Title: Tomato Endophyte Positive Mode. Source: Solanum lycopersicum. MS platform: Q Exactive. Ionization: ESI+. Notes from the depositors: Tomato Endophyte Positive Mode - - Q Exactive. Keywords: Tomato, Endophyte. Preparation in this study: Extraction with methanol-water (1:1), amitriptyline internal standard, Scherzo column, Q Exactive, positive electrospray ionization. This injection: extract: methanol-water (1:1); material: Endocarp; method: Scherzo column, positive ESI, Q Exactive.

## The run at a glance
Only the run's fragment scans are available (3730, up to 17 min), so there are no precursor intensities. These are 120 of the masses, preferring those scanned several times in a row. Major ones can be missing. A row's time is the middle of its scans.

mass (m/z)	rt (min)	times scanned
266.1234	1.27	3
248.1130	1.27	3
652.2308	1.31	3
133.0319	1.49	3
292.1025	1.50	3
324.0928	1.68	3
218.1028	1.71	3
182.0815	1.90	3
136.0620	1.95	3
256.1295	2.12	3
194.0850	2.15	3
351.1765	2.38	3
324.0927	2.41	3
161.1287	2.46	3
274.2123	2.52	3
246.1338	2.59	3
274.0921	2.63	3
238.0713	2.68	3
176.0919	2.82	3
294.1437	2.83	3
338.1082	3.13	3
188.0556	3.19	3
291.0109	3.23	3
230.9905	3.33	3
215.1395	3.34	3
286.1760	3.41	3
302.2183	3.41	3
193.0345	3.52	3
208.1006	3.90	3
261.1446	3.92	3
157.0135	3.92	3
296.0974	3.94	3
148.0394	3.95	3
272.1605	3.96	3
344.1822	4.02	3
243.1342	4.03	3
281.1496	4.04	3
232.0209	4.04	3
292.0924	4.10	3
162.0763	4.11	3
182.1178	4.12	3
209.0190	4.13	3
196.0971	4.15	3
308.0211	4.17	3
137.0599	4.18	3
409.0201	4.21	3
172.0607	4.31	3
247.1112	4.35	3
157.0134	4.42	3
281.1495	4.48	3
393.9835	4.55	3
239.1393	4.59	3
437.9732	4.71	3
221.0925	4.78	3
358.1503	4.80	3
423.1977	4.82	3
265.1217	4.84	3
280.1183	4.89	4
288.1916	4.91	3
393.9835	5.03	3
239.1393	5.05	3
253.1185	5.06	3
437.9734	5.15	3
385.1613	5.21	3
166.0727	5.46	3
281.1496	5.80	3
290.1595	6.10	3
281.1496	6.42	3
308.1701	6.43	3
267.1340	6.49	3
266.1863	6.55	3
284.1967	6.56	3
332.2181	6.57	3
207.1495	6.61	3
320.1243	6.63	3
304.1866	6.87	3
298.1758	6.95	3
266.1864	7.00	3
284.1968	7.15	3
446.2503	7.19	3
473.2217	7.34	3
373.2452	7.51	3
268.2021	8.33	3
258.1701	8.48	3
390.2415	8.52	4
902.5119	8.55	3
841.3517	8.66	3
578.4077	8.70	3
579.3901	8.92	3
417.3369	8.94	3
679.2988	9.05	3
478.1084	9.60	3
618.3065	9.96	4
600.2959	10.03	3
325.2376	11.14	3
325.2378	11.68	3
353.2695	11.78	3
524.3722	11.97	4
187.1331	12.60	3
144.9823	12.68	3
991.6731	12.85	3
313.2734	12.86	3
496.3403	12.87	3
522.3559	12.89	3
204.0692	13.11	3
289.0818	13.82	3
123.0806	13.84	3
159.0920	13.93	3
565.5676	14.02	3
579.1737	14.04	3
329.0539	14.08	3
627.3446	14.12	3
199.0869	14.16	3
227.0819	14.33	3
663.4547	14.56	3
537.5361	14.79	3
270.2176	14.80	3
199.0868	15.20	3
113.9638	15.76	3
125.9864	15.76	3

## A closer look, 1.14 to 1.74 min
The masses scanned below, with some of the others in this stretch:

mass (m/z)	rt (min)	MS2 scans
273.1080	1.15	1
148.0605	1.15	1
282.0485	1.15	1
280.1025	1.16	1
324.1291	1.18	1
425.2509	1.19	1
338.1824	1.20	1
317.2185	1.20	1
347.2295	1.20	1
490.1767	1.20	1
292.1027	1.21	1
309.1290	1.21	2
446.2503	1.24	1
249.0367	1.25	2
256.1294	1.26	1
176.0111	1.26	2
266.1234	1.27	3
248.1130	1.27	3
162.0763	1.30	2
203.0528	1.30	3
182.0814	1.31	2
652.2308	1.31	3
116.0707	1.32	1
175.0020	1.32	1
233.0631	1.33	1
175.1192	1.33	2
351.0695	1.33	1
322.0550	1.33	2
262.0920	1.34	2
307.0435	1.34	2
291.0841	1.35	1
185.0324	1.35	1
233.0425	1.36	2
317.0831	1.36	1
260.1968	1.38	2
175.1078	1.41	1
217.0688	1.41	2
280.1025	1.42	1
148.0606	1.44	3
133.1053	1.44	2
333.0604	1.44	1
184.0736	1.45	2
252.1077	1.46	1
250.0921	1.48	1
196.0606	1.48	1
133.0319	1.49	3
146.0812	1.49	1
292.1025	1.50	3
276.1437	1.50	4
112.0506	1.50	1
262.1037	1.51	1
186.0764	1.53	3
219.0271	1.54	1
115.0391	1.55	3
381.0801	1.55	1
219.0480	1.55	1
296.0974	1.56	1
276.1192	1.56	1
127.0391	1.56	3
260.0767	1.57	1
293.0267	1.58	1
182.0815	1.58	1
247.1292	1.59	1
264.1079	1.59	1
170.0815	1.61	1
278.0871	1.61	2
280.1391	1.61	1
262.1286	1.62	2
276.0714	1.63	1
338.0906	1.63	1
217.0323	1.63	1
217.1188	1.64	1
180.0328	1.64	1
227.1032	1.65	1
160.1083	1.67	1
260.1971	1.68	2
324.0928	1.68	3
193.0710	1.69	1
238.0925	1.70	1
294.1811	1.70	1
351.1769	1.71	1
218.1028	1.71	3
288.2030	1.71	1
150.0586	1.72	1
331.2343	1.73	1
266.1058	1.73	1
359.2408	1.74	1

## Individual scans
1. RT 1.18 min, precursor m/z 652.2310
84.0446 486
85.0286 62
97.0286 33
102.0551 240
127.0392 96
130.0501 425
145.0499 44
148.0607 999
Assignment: Small ions: 130.0501 C5H8NO3+, 127.0392 C6H7O3+, 102.0551 C4H8NO2+, 85.0286 C4H5O2+, 84.0446 C4H6NO+. Formula: undetermined. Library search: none.

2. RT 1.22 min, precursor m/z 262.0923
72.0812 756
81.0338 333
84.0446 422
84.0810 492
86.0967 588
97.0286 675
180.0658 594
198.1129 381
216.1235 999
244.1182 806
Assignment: The ion is C10H16NO7+. Estimated probability 0.94.
Peak assignments: m/z 72.0812 C4H10N+ | m/z 81.0338 C5H5O+ | m/z 84.0446 C4H6NO+ | m/z 84.0810 C5H10N+ | m/z 86.0967 C5H12N+ | m/z 97.0286 C5H5O2+ | m/z 180.0658 C9H10NO3+

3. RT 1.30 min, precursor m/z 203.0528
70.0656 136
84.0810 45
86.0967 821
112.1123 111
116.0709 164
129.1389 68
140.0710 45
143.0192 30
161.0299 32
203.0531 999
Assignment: Formula: undetermined. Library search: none.

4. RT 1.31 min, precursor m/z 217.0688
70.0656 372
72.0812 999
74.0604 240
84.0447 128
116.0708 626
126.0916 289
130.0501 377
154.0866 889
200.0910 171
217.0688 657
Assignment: Small ions: 84.0447 C4H6NO+, 74.0604 C3H8NO+, 70.0656 C4H8N+. Formula: undetermined. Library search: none.

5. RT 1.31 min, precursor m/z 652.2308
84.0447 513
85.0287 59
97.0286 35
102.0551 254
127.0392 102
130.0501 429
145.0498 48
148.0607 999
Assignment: Small ions: 130.0501 C5H8NO3+, 127.0392 C6H7O3+, 102.0551 C4H8NO2+, 85.0287 C4H5O2+, 84.0447 C4H6NO+. Formula: undetermined. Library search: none.

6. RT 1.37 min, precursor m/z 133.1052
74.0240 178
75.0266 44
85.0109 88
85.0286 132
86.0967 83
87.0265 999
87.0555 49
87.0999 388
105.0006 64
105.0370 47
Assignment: Tentative composition C6H14NO2+. What was isolated is the M+1 isotope of that ion.

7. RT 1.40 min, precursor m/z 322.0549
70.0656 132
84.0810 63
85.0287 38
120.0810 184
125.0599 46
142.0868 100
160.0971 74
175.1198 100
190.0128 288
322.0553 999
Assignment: Tentative composition C10H13KN5O5+. Another ion of the same compound would help confirm this. Estimated probability 0.59.
Peak assignments: m/z 70.0656 C4H8N+ | m/z 84.0810 C5H10N+ | m/z 85.0287 C4H5O2+ | m/z 120.0810 C8H10N+ | m/z 125.0599 C7H9O2+ | m/z 142.0868 C7H12NO2+ | m/z 190.0128 C5H5KN5O+ | m/z 322.0553 C10H13KN5O5+ precursor

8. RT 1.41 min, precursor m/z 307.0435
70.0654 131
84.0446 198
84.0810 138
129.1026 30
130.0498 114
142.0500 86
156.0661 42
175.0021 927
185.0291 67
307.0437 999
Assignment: Neutral losses: C5H8O4 to 175.0021. Small ions: 142.0500 C6H8NO3+, 130.0498 C5H8NO3+, 84.0810 C5H10N+, 84.0446 C4H6NO+, 70.0654 C4H8N+. Formula: undetermined. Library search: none.

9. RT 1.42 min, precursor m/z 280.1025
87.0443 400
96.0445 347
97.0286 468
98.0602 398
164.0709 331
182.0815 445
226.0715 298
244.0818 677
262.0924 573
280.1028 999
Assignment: Ion C10H18NO8+, likely [M+H]+ of C10H17NO8; structure open. Estimated probability 0.80.
Peak assignments: m/z 87.0443 C4H7O2+ | m/z 96.0445 C5H6NO+ | m/z 97.0286 C5H5O2+ | m/z 98.0602 C5H8NO+ | m/z 164.0709 C9H10NO2+ | m/z 182.0815 C9H12NO3+ | m/z 226.0715 C10H12NO5+ loss of 3 H2O | m/z 244.0818 C10H14NO6+ loss of 2 H2O | m/z 262.0924 C10H16NO7+ loss of H2O | m/z 280.1028 C10H18NO8+ precursor
Candidates for C10H17NO8 [M+H]+, with the chance of each: O=C(O)CCCNC(=O)C1OC(O)C(O)C(O)C1O (in silico): 12% | not listed: 88%

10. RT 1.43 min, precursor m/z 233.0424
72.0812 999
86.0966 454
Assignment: Small ions: 72.0812 C4H10N+. Ranked ion formulas (unconfirmed): C8H13N2O2S2+ 0.09. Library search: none.

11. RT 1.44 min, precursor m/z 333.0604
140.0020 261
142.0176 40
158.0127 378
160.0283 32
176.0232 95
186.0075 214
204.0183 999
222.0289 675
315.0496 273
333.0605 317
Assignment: Likely metal adduct ion. Estimated probability 0.72.

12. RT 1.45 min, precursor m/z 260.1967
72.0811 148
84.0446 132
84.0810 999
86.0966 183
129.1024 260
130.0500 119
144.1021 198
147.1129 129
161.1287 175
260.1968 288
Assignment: Tentatively H-Lys-Leu-OH, CC(C)CC(NC(=O)C(N)CCCCN)C(=O)O or a related isomer (C12H25N3O3, [M+H]+). Estimated probability 0.55. Likely class: Carboxylic acids and derivatives.
Peak assignments: m/z 72.0811 C4H10N+ | m/z 84.0446 C4H6NO+ | m/z 84.0810 C5H10N+ | m/z 86.0966 C5H12N+ | m/z 129.1024 C6H13N2O+ | m/z 130.0500 C5H8NO3+ | m/z 144.1021 C7H14NO2+ | m/z 147.1129 C6H15N2O2+ | m/z 161.1287 C7H17N2O2+ loss of C5H9NO | m/z 260.1968 C12H26N3O3+ precursor

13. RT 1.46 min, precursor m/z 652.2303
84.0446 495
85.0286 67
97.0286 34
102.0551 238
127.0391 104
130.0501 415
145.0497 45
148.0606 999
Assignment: Small ions: 130.0501 C5H8NO3+, 127.0391 C6H7O3+, 102.0551 C4H8NO2+, 85.0286 C4H5O2+, 84.0446 C4H6NO+. Formula: undetermined. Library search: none.

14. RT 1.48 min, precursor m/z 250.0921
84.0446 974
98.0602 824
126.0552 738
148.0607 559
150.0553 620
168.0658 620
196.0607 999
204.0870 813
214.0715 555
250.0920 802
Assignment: Ion C9H16NO7+, likely [M+H]+ of C9H15NO7; structure open. Estimated probability 0.90. Likely class: Carboxylic acids and derivatives.
Peak assignments: m/z 84.0446 C4H6NO+ | m/z 98.0602 C5H8NO+ | m/z 126.0552 C6H8NO2+ | m/z 148.0607 C5H10NO4+ | m/z 150.0553 C8H8NO2+ | m/z 168.0658 C8H10NO3+ | m/z 196.0607 C9H10NO4+ loss of 3 H2O | m/z 204.0870 C8H14NO5+ loss of CH2O2 | m/z 214.0715 C9H12NO5+ loss of 2 H2O | m/z 250.0920 C9H16NO7+ precursor
Candidates for C9H15NO7 [M+H]+, with the chance of each: O=C(O)CCC(NCCC(O)C(=O)O)C(=O)O (in silico): 15% | CC(N=CC1(O)OCC(O)C(O)C1O)C(=O)O: 3% | O=C(O)CCC(NCC(O)CC(=O)O)C(=O)O (in silico): 3% | not listed: 79%

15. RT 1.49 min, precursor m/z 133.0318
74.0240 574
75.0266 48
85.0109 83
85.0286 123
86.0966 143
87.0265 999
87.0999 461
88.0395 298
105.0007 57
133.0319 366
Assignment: Neutral losses: CH2O2 to 87.0265, CH4S to 85.0286. Small ions: 85.0286 C4H5O2+. Formula: undetermined. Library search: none.

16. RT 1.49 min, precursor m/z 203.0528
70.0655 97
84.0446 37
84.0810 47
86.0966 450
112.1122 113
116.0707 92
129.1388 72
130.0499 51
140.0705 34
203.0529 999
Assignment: Small ions: 130.0499 C5H8NO3+, 84.0446 C4H6NO+. Formula: undetermined. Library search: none.

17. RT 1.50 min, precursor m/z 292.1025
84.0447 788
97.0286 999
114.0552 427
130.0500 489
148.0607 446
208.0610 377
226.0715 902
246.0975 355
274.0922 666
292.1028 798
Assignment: The ion is C11H18NO8+. Estimated probability 1.00. Likely class: Carboxylic acids and derivatives.
Peak assignments: m/z 84.0447 C4H6NO+ | m/z 97.0286 C5H5O2+ | m/z 114.0552 C5H8NO2+ | m/z 130.0500 C5H8NO3+ | m/z 148.0607 C5H10NO4+ | m/z 208.0610 C10H10NO4+ | m/z 226.0715 C10H12NO5+ | m/z 246.0975 C10H16NO6+ loss of CH2O2 | m/z 274.0922 C11H16NO7+ loss of H2O | m/z 292.1028 C11H18NO8+ precursor

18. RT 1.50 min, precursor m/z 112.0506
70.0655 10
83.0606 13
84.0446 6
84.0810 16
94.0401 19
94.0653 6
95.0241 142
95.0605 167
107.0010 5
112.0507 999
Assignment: The ion is C4H6N3O+.

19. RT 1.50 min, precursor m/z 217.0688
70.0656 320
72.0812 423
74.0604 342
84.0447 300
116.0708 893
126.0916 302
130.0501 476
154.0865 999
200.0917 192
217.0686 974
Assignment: Small ions: 84.0447 C4H6NO+, 74.0604 C3H8NO+, 70.0656 C4H8N+. Formula: undetermined. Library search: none.

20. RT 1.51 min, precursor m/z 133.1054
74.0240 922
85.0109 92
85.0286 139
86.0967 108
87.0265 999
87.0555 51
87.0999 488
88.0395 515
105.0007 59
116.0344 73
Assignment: The ion is C6H14NO2+. What was isolated is the M+1 isotope of that ion.

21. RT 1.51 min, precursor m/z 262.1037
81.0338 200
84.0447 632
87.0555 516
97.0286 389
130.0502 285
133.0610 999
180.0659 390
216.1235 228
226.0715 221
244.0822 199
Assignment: Tentatively gamma-Glutamylasparagine, NC(=O)CC(NC(=O)CCC(N)C(=O)O)C(=O)O (C9H15N3O6, [M+H]+). Estimated probability 0.61. Likely class: Carboxylic acids and derivatives.
Peak assignments: m/z 81.0338 C5H5O+ | m/z 84.0447 C4H6NO+ | m/z 87.0555 C3H7N2O+ | m/z 97.0286 C5H5O2+ | m/z 130.0502 C5H8NO3+ | m/z 133.0610 C4H9N2O3+
Candidates for C9H15N3O6 [M+H]+, with the chance of each: gamma-Glutamylasparagine, NC(=O)CC(NC(=O)CCC(N)C(=O)O)C(=O)O: 61% | glu-asn, NC(=O)CC(NC(=O)C(N)CCC(=O)O)C(=O)O: 4% | not listed: 35%

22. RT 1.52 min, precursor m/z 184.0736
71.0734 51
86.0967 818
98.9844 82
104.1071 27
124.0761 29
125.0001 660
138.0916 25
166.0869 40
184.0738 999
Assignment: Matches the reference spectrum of Phosphocholine. Formula C5H15NO4P, ion [M]+, structure C[N+](C)(C)CCOP(=O)(O)O. A positional isomer or stereoisomer could give the same spectrum.
Peak assignments: m/z 86.0967 C5H12N+ loss of H3PO4 | m/z 98.9844 H4O4P+ loss of C5H11N | m/z 104.1071 C5H14NO+ choline | m/z 125.0001 C2H6O4P+ loss of C3H9N | m/z 184.0738 C5H15NO4P+ precursor

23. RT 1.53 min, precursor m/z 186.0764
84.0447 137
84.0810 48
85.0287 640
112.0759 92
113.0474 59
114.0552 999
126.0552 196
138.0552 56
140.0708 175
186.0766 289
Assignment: The ion is C8H12NO4+. Estimated probability 1.00.
Peak assignments: m/z 84.0447 C4H6NO+ | m/z 84.0810 C5H10N+ | m/z 85.0287 C4H5O2+ | m/z 112.0759 C6H10NO+ loss of C2H2O3 | m/z 114.0552 C5H8NO2+ loss of C3H4O2 | m/z 126.0552 C6H8NO2+ loss of C2H4O2 | m/z 138.0552 C7H8NO2+ loss of CH4O2 | m/z 140.0708 C7H10NO2+ loss of CH2O2 | m/z 186.0766 C8H12NO4+ precursor

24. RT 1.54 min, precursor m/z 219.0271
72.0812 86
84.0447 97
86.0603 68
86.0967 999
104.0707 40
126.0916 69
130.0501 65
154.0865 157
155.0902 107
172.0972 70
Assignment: Small ions: 130.0501 C5H8NO3+, 86.0603 C4H8NO+, 84.0447 C4H6NO+. Formula: undetermined. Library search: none.

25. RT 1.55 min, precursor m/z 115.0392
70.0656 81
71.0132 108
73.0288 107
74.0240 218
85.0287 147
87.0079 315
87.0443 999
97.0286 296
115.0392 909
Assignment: The ion is C5H7O3+. Estimated probability 0.99.
Peak assignments: m/z 71.0132 C3H3O2+ loss of C2H4O | m/z 73.0288 C3H5O2+ loss of C2H2O | m/z 85.0287 C4H5O2+ loss of CH2O | m/z 87.0079 C3H3O3+ loss of C2H4 | m/z 87.0443 C4H7O2+ loss of CO | m/z 97.0286 C5H5O2+ loss of H2O | m/z 115.0392 C5H7O3+ precursor

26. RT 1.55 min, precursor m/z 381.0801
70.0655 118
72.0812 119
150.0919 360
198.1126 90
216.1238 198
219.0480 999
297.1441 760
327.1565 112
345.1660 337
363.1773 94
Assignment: Small ions: 150.0919 C9H12NO+, 72.0812 C4H10N+, 70.0655 C4H8N+. Formula: undetermined. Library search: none.

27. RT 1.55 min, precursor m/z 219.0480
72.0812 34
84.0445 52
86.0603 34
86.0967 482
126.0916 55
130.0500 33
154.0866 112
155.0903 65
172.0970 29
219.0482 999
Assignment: Small ions: 84.0445 C4H6NO+. Formula: undetermined. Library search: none.

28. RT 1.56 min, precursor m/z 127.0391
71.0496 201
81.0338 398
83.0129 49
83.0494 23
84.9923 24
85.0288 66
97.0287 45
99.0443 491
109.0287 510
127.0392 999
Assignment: The ion is C6H7O3+. Estimated probability 1.00.
Peak assignments: m/z 71.0496 C4H7O+ loss of C2O2 | m/z 81.0338 C5H5O+ loss of CH2O2 | m/z 83.0129 C4H3O2+ loss of C2H4O | m/z 83.0494 C5H7O+ loss of CO2 | m/z 84.9923 C3HO3+ loss of C3H6 | m/z 85.0288 C4H5O2+ loss of C2H2O | m/z 97.0287 C5H5O2+ loss of CH2O | m/z 99.0443 C5H7O2+ loss of CO | m/z 109.0287 C6H5O2+ loss of H2O | m/z 127.0392 C6H7O3+ precursor

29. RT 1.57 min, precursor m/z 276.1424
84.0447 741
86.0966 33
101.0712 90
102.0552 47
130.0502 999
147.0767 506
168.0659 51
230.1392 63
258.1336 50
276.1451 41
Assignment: Ion C12H22NO6+, likely [M+H]+ of C12H21NO6; structure open. Estimated probability 0.75.
Peak assignments: m/z 84.0447 C4H6NO+ | m/z 102.0552 C4H8NO2+ | m/z 130.0502 C5H8NO3+ | m/z 230.1392 C11H20NO4+ loss of CH2O2 | m/z 258.1336 C12H20NO5+ loss of H2O | m/z 276.1451 C12H22NO6+ precursor

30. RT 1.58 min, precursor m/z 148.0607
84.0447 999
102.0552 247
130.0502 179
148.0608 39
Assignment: [M+H]+ of C5H9NO4: glutamic acid, NC(CCC(=O)O)C(=O)O. Estimated probability 0.94. Likely class: Carboxylic acids and derivatives.
Peak assignments: m/z 84.0447 C4H6NO+ loss of CH2O2 + H2O | m/z 102.0552 C4H8NO2+ loss of CH2O2 | m/z 130.0502 C5H8NO3+ loss of H2O | m/z 148.0608 C5H10NO4+ precursor
Candidates for C5H9NO4 [M+H]+, with the chance of each: glutamic acid, NC(CCC(=O)O)C(=O)O: 94% | not listed: 6%

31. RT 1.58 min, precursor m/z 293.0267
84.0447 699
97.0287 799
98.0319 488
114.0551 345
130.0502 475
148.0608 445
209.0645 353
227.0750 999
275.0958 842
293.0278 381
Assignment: Small ions: 148.0608 C5H10NO4+, 130.0502 C5H8NO3+, 114.0551 C5H8NO2+, 97.0287 C5H5O2+, 84.0447 C4H6NO+. Formula: undetermined. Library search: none.

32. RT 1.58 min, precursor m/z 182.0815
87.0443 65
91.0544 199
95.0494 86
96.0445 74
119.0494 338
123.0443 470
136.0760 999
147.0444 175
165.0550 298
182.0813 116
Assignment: The ion is C9H12NO3+. Estimated probability 1.00. Likely class: Carboxylic acids and derivatives.
Peak assignments: m/z 87.0443 C4H7O2+ loss of C5H5NO | m/z 91.0544 C7H7+ loss of C2H5NO3 | m/z 95.0494 C6H7O+ loss of C3H5NO2 | m/z 96.0445 C5H6NO+ loss of C4H6O2 | m/z 119.0494 C8H7O+ loss of CH5NO2 | m/z 123.0443 C7H7O2+ loss of C2H5NO | m/z 136.0760 C8H10NO+ loss of CH2O2 | m/z 147.0444 C9H7O2+ loss of H2O + NH3 | m/z 165.0550 C9H9O3+ loss of NH3 | m/z 182.0813 C9H12NO3+ precursor

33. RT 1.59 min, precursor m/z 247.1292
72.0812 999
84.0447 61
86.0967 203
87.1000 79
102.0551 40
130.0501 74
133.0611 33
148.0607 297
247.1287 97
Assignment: [M+H]+ of Val-Glu (C10H18N2O5); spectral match. C(CC(NC(=O)C(N)C(C)C)C(=O)O)C(=O)O No standard was run, so an isomer is possible. Compound class: Organic acids and derivatives / Carboxylic acids and derivatives.
Peak assignments: m/z 72.0812 C4H10N+ valine immonium | m/z 84.0447 C4H6NO+ | m/z 102.0551 C4H8NO2+ | m/z 130.0501 C5H8NO3+ | m/z 148.0607 C5H10NO4+ (piece *NC(CCC(=O)O)C(=O)O) | m/z 247.1287 C10H19N2O5+ precursor

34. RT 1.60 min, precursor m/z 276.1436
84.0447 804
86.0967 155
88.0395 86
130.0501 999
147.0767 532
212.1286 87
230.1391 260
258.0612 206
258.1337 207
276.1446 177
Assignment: Ion C12H22NO6+, likely [M+H]+ of C12H21NO6; structure open. Estimated probability 0.73.
Peak assignments: m/z 84.0447 C4H6NO+ | m/z 86.0967 C5H12N+ | m/z 88.0395 C3H6NO2+ | m/z 130.0501 C5H8NO3+ | m/z 212.1286 C11H18NO3+ loss of CH2O2 + H2O | m/z 230.1391 C11H20NO4+ loss of CH2O2 | m/z 258.1337 C12H20NO5+ loss of H2O | m/z 276.1446 C12H22NO6+ precursor

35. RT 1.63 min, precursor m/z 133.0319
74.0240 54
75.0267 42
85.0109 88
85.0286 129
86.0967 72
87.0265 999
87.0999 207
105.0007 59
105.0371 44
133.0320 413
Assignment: Ion C5H9O2S+, likely [M+H]+ of C5H8O2S; structure open. Estimated probability 0.89.
Peak assignments: m/z 75.0267 C3H7S+ loss of C2H2O2 | m/z 85.0109 C4H5S+ loss of CH4O2 | m/z 85.0286 C4H5O2+ loss of CH4S | m/z 87.0265 C4H7S+ loss of CH2O2 | m/z 105.0007 C3H5O2S+ loss of C2H4 | m/z 105.0371 C4H9OS+ loss of CO | m/z 133.0320 C5H9O2S+ precursor
Candidates for C5H8O2S [M+H]+, with the chance of each: 3-methylsulfanyloxolan-2-one, CSC1CCOC1=O: 31% | not listed: 69%

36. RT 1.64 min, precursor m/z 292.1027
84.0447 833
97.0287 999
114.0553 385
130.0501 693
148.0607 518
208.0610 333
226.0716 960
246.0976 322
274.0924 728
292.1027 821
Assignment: The ion is C11H18NO8+. Estimated probability 1.00. Likely class: Carboxylic acids and derivatives.
Peak assignments: m/z 84.0447 C4H6NO+ | m/z 97.0287 C5H5O2+ | m/z 114.0553 C5H8NO2+ | m/z 130.0501 C5H8NO3+ | m/z 148.0607 C5H10NO4+ | m/z 208.0610 C10H10NO4+ | m/z 226.0716 C10H12NO5+ | m/z 246.0976 C10H16NO6+ loss of CH2O2 | m/z 274.0924 C11H16NO7+ loss of H2O | m/z 292.1027 C11H18NO8+ precursor

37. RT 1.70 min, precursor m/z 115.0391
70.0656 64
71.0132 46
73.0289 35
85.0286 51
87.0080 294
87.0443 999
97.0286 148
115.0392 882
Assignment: The ion is C5H7O3+. Estimated probability 1.00.
Peak assignments: m/z 71.0132 C3H3O2+ loss of C2H4O | m/z 85.0286 C4H5O2+ loss of CH2O | m/z 87.0080 C3H3O3+ loss of C2H4 | m/z 87.0443 C4H7O2+ loss of CO | m/z 97.0286 C5H5O2+ loss of H2O | m/z 115.0392 C5H7O3+ precursor

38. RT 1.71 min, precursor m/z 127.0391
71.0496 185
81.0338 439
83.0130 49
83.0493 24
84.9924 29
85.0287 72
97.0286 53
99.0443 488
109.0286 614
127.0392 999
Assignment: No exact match. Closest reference: a known compound, Cc1cc(O)c(C)o1 ([M+H]+ 113.0597), shifted by +13.9793 (+O -H2). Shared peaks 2, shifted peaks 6. Likely C6H6O3, observed as [M+H]+. Most simply CH2 oxidized to a carbonyl, position undetermined. Treat the relationship as a lead only.
Peak assignments: m/z 71.0496 C4H7O+ loss of C2O2 | m/z 81.0338 C5H5O+ loss of CH2O2 | m/z 83.0130 C4H3O2+ loss of C2H4O | m/z 84.9924 C3HO3+ loss of C3H6 | m/z 85.0287 C4H5O2+ loss of C2H2O | m/z 99.0443 C5H7O2+ loss of CO | m/z 109.0286 C6H5O2+ loss of H2O | m/z 127.0392 C6H7O3+ precursor

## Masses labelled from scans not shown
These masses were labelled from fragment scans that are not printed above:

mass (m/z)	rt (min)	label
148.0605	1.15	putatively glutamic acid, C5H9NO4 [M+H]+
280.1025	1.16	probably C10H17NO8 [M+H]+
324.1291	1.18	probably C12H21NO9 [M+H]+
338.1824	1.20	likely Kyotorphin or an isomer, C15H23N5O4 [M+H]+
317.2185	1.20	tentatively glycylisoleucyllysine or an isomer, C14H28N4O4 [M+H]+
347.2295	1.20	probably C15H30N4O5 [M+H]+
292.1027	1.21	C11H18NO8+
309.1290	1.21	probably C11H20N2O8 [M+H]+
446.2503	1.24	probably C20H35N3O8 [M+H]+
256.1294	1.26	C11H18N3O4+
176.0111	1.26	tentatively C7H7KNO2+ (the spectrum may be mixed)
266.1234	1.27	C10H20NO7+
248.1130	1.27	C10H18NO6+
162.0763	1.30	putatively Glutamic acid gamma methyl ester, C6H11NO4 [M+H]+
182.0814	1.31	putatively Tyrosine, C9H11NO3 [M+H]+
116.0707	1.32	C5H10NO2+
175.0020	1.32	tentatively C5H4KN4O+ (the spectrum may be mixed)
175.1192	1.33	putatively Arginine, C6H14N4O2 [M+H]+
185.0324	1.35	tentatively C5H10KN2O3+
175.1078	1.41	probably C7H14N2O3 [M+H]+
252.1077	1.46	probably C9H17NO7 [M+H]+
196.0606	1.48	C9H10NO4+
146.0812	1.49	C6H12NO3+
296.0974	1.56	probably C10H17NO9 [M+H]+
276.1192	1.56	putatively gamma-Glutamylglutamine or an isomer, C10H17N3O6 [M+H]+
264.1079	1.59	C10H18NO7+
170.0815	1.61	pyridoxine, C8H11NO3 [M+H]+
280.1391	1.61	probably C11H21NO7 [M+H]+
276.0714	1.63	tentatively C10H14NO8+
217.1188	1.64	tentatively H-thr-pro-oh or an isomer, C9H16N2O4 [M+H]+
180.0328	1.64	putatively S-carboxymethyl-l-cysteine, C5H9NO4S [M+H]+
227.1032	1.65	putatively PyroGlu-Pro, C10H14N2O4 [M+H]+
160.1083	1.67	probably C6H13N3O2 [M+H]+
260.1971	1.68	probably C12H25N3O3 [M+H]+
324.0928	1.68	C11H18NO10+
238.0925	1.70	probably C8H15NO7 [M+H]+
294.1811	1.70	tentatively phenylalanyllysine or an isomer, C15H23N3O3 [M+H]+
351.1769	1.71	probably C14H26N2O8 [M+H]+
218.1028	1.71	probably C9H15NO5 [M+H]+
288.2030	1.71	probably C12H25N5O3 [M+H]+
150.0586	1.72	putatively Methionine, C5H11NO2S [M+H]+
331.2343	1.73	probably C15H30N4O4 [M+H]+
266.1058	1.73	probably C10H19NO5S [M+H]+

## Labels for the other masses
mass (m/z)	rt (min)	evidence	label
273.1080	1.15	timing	probably [M+H-2H2O]+ of the molecule that gives 309.1290 (C11H20N2O8)
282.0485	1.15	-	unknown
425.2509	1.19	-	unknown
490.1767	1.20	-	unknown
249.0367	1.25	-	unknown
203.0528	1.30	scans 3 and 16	unknown
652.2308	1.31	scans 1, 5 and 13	unknown
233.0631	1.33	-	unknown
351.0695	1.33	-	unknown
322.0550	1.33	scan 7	tentatively C10H13KN5O5+
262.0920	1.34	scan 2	C10H16NO7+
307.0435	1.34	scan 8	unknown
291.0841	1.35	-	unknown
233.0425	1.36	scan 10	unknown
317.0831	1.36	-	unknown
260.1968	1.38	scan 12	tentatively H-Lys-Leu-OH or an isomer, C12H25N3O3 [M+H]+
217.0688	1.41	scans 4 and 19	unknown
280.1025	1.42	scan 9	probably C10H17NO8 [M+H]+
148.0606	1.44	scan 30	glutamic acid, C5H9NO4 [M+H]+
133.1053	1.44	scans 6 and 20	perhaps an isotope peak of C6H14NO2+
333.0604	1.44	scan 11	probably a metal adduct ion
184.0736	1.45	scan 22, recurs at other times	putatively Phosphocholine, C5H15NO4P [M]+ (perhaps background, or a peak's tail)
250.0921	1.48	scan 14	probably C9H15NO7 [M+H]+
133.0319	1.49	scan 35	probably C5H8O2S [M+H]+
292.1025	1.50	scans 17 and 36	C11H18NO8+
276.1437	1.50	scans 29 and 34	probably C12H21NO6 [M+H]+
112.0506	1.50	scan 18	probably C4H6N3O+
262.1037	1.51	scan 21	tentatively gamma-Glutamylasparagine, C9H15N3O6 [M+H]+
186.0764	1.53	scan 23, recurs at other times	C8H12NO4+ (perhaps background, or a peak's tail)
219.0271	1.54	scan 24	unknown
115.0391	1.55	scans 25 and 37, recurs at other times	C5H7O3+ (perhaps background, or a peak's tail)
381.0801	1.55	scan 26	unknown
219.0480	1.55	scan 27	unknown
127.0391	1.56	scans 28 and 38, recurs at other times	probably C6H6O3 [M+H]+ (perhaps background, or a peak's tail)
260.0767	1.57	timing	probably [M+H-2H2O]+ of the molecule that gives 296.0974 (C10H17NO9)
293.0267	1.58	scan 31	unknown
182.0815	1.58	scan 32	C9H12NO3+
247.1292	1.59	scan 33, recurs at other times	putatively Val-Glu, C10H18N2O5 [M+H]+ (perhaps background, or a peak's tail)
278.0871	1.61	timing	probably [M+H-H2O]+ of the molecule that gives 296.0974 (C10H17NO9)
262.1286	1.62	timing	probably [M+H-H2O]+ of the molecule that gives 280.1391 (C11H21NO7)
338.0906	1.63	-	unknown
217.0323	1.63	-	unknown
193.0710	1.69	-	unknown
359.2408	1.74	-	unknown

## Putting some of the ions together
- At 1.21 min, 2 masses probably come from one molecule, C11H20N2O8: 309.1290 [M+H]+ and 273.1080 [M+H-2H2O]+.
- At 1.56 min, 3 masses probably come from one molecule, C10H17NO9: 296.0974 [M+H]+, 278.0871 [M+H-H2O]+ and 260.0767 [M+H-2H2O]+.
- At 1.61 min, 2 masses probably come from one molecule, C11H21NO7: 280.1391 [M+H]+ and 262.1286 [M+H-H2O]+.